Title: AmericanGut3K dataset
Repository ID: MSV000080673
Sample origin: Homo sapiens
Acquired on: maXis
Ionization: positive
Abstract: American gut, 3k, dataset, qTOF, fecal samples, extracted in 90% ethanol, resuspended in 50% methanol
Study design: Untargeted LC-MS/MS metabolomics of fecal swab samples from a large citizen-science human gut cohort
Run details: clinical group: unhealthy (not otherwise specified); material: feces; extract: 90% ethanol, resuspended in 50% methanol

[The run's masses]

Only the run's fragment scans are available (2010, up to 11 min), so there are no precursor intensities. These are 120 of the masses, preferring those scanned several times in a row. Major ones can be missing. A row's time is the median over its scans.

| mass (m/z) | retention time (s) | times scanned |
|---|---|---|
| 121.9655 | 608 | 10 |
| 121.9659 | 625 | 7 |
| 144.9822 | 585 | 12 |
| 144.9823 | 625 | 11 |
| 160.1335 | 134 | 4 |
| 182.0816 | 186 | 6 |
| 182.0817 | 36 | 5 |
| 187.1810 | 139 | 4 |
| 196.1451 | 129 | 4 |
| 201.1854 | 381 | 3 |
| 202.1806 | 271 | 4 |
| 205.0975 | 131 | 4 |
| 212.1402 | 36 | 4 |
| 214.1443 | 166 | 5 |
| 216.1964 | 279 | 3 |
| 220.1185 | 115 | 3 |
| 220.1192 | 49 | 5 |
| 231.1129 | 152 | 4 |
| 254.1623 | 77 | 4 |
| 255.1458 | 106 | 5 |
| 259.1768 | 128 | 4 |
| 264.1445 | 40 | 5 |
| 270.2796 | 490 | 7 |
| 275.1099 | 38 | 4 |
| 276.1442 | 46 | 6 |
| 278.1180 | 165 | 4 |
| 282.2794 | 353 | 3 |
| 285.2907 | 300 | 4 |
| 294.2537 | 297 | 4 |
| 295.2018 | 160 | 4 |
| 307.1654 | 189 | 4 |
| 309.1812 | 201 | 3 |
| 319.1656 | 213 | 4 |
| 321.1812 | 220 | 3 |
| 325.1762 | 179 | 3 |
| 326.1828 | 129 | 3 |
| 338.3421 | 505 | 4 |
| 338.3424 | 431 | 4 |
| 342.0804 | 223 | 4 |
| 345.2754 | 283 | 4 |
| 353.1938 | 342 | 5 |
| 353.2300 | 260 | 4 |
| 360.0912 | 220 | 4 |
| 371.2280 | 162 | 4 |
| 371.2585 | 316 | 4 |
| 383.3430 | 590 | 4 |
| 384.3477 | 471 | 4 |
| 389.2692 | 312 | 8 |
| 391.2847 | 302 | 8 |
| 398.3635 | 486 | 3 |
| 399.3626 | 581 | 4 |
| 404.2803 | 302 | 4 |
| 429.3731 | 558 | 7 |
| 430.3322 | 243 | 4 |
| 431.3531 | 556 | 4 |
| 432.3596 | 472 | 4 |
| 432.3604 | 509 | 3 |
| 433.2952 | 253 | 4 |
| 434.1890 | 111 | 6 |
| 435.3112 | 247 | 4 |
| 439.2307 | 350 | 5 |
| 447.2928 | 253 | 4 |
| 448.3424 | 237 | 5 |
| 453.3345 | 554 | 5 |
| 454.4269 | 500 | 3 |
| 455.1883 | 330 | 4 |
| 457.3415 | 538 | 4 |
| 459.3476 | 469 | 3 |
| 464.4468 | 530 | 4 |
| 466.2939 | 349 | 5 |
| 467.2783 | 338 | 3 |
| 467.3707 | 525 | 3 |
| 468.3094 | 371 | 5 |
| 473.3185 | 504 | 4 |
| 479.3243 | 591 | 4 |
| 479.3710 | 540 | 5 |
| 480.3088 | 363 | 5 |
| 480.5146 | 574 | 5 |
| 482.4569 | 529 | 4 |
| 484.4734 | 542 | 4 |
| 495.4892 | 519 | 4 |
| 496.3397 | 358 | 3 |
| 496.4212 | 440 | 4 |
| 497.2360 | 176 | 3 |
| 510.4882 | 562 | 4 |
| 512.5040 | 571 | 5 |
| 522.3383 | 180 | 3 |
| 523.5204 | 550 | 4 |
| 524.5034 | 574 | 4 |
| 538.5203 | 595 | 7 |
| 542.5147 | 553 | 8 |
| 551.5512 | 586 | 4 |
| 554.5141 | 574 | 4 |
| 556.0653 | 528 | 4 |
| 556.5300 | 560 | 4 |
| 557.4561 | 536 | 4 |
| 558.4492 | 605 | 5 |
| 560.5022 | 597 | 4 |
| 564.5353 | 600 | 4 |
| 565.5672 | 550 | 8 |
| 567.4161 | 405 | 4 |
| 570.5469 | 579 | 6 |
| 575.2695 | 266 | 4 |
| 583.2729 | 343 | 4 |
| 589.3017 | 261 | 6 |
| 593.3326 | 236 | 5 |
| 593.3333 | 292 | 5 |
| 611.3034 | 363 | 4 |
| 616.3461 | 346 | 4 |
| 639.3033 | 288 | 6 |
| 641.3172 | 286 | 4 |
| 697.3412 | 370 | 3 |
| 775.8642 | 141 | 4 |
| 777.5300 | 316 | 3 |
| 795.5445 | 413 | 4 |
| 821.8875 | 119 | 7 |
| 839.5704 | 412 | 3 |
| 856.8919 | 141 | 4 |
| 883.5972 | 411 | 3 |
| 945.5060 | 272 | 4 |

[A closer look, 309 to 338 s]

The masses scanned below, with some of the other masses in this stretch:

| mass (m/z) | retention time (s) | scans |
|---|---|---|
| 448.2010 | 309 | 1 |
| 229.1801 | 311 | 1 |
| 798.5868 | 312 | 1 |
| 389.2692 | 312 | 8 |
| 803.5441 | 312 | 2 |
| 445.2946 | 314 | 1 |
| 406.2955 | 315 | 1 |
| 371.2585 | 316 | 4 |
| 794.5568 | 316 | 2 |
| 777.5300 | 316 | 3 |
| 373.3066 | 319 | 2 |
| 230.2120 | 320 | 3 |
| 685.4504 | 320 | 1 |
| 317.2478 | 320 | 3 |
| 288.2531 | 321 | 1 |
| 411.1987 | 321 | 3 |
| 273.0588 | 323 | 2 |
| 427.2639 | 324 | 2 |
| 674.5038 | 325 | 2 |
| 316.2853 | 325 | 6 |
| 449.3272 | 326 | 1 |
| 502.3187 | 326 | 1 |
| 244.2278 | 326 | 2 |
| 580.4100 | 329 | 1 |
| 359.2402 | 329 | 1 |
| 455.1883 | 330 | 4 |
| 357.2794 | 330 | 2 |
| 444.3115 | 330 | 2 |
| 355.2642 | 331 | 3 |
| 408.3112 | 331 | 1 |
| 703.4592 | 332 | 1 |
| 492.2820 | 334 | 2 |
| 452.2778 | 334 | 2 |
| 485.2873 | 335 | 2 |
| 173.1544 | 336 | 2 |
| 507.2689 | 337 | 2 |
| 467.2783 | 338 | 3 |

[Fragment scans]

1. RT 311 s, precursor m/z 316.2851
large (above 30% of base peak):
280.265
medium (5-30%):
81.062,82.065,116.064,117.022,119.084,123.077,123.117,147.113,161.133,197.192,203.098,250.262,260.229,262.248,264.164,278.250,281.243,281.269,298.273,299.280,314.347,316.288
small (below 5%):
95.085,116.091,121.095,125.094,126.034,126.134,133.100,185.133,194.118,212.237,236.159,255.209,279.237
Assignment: The ion is C18H38NO3+.
Peak formulas, by exact mass:
  m/z 82.065 C5H8N+
  m/z 95.085 C7H11+
  m/z 123.117 C9H15+
  m/z 161.133 C12H17+
  m/z 212.237 C14H30N+
  m/z 280.265 C18H34NO+ loss of 2 H2O

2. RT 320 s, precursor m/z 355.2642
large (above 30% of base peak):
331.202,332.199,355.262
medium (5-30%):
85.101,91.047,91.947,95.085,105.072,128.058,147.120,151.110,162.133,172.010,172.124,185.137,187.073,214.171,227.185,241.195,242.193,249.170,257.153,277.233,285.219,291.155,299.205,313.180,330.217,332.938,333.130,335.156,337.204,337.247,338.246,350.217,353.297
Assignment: Best ion formula, uncertain: C24H35O2+. This scan alone may not settle the call. Much of the strong signal is not assigned to this ion.

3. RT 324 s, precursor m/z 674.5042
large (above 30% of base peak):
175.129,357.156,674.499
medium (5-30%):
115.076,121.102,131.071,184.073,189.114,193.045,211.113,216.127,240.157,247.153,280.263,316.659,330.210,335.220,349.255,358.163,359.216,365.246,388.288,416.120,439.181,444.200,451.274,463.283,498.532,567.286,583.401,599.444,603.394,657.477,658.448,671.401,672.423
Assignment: Precursor loses NH3 to 657.477. By mass alone: 121.102 C9H13+, 115.076 C6H11O2+.

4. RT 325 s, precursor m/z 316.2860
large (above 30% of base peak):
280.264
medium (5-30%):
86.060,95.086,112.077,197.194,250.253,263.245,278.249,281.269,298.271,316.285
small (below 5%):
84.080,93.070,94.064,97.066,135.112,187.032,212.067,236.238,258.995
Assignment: Ion C18H38NO3+, likely [M+H]+ of C18H37NO3; structure open. This scan alone may not settle the call.
Peak formulas, by exact mass:
  m/z 84.080 C5H10N+
  m/z 86.060 C4H8NO+
  m/z 93.070 C7H9+
  m/z 95.086 C7H11+
  m/z 97.066 C6H9O+
  m/z 250.253 C17H32N+
  m/z 280.264 C18H34NO+ loss of 2 H2O
  m/z 316.285 C18H38NO3+ precursor

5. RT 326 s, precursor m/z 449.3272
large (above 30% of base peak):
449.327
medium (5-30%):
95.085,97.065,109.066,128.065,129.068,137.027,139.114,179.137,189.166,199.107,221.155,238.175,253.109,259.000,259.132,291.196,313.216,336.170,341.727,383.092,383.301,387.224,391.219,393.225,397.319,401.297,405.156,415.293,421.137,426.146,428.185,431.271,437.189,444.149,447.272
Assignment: Best ion formula, uncertain: C27H45O5+. This scan alone may not settle the call.

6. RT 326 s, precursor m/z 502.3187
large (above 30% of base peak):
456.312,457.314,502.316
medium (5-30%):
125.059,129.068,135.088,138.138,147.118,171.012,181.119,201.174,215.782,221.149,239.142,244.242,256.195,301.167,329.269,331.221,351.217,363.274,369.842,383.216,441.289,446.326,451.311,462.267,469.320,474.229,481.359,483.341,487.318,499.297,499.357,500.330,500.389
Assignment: Best ion formula, uncertain: C29H44NO6+. This scan alone may not settle the call.

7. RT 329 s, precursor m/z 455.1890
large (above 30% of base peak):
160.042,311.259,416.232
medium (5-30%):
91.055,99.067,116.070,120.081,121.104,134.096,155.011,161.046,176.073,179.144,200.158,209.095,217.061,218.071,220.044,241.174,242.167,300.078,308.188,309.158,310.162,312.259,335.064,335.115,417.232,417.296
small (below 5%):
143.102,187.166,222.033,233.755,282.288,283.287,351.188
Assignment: By mass alone: 120.081 C8H10N+, 116.070 C5H10NO2+.

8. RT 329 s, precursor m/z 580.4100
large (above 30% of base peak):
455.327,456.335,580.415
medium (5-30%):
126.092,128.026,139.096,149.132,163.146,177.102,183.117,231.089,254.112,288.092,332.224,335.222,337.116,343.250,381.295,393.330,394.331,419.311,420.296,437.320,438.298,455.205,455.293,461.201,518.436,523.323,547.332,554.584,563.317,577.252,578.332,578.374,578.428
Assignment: By mass alone: 149.132 C11H17+, 126.092 C7H12NO+.

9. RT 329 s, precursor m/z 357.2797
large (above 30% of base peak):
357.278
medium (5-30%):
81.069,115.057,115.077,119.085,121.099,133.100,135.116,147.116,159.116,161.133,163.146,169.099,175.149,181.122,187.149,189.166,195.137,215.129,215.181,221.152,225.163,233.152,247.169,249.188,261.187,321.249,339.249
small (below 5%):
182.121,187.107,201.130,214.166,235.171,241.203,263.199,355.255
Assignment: The ion is C24H37O2+.

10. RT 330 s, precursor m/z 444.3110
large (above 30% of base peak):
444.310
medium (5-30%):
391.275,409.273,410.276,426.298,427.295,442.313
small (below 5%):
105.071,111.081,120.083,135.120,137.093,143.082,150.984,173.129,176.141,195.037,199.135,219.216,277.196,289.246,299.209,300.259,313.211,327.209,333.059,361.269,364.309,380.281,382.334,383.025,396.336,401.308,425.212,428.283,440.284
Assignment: Best ion formula, uncertain: C27H42NO4+.

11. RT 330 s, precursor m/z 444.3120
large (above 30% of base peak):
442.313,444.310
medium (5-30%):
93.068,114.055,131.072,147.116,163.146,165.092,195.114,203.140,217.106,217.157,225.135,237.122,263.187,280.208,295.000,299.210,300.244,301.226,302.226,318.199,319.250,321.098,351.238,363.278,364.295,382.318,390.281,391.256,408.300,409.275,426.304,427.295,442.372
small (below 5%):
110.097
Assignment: Best ion formula, uncertain: C27H42NO4+. This scan alone may not settle the call.

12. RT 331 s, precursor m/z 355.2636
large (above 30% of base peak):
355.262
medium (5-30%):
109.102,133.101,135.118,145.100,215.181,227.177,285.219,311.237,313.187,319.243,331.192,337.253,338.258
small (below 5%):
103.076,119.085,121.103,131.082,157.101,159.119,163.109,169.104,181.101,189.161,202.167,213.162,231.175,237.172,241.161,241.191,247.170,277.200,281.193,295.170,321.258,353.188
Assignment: The ion is C24H35O2+.

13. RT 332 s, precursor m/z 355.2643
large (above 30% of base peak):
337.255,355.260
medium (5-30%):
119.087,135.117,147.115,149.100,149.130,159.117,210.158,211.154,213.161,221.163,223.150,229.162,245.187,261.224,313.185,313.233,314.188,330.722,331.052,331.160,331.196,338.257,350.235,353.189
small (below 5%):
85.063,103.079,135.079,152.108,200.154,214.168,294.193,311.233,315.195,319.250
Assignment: By mass alone: 159.117 C12H15+, 135.117 C10H15+.

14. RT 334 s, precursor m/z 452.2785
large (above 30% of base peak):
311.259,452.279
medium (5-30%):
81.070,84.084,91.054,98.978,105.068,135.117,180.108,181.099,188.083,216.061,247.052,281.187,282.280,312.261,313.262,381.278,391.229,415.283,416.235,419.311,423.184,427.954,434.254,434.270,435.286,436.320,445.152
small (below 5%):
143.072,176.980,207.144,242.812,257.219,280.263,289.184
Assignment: [M+H]+ of LPE 16:1, C21H42NO7P (rule-based lipid annotation). Double-bond position and branching are not determined.
Peak formulas, by exact mass:
  m/z 81.070 C6H9+
  m/z 91.054 C7H7+
  m/z 135.117 C10H15+
  m/z 181.099 C7H18O3P+
  m/z 280.263 C18H34NO+
  m/z 281.187 C13H30O4P+
  m/z 282.280 C18H36NO+
  m/z 311.259 C19H35O3+
  m/z 452.279 C21H43NO7P+ precursor

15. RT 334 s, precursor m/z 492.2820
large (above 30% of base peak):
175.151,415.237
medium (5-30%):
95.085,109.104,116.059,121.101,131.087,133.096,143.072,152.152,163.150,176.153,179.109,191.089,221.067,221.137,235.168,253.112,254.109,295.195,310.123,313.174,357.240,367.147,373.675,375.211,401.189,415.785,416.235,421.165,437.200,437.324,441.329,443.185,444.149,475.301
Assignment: Best ion formula, uncertain: C23H42NO10+. This scan alone may not settle the call. Much of the strong signal is not assigned to this ion.

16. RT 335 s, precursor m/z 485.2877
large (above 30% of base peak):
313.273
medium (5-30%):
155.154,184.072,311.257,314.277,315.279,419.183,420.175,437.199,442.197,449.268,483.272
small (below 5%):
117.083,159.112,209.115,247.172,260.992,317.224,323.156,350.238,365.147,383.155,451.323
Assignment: Likely the lipid LPG 16:0 (C22H45O9P, [M+H]+).
Peak formulas, by exact mass:
  m/z 311.257 C19H35O3+
  m/z 313.273 C19H37O3+
  m/z 317.224 C17H34O3P+
  m/z 449.268 C22H42O7P+ loss of 2 H2O

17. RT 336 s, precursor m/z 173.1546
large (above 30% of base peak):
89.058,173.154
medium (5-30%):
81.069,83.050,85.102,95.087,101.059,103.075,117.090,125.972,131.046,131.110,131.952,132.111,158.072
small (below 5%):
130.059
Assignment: The ion is C10H21O2+. This scan alone may not settle the call.

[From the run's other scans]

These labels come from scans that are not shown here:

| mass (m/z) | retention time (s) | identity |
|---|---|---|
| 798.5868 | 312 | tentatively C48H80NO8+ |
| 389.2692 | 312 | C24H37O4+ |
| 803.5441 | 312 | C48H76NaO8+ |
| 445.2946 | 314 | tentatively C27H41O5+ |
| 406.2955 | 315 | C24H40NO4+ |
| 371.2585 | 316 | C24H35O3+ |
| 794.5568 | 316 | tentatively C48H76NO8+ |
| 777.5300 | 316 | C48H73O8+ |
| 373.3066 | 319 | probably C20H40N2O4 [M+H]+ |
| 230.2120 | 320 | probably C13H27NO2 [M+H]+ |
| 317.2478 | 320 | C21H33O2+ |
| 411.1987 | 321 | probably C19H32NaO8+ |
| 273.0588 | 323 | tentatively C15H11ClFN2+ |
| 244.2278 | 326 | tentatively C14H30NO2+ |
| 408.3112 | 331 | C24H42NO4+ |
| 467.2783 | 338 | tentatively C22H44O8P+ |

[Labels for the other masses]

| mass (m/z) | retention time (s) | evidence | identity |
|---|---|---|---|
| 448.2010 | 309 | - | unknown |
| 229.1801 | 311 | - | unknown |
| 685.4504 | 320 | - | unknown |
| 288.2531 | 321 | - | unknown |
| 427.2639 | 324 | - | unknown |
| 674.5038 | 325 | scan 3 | unknown |
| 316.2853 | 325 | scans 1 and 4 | probably C18H37NO3 [M+H]+ |
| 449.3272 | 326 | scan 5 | tentatively C27H45O5+ |
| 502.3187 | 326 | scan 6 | tentatively C29H44NO6+ |
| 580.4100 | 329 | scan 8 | unknown |
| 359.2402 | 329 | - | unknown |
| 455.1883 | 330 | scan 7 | unknown |
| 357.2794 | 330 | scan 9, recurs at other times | probably C24H37O2+ (perhaps background, or a peak's tail) |
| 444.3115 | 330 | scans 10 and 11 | tentatively C27H42NO4+ |
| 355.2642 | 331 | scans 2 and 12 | tentatively C24H35O2+ (the spectrum may be mixed) |
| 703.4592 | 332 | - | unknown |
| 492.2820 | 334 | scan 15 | tentatively C23H42NO10+ (the spectrum may be mixed) |
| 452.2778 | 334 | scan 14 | LPE 16:1, C21H42NO7P [M+H]+ |
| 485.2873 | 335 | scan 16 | likely LPG 16:0, C22H45O9P [M+H]+ |
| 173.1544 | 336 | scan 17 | probably C10H21O2+ |
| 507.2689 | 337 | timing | probably [M+Na]+ of the molecule that gives 485.2873 (likely LPG 16:0) |

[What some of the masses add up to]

- At 335 s, 2 masses probably come from one molecule, likely LPG 16:0 (C22H45O9P): 485.2873 [M+H]+ and 507.2689 [M+Na]+.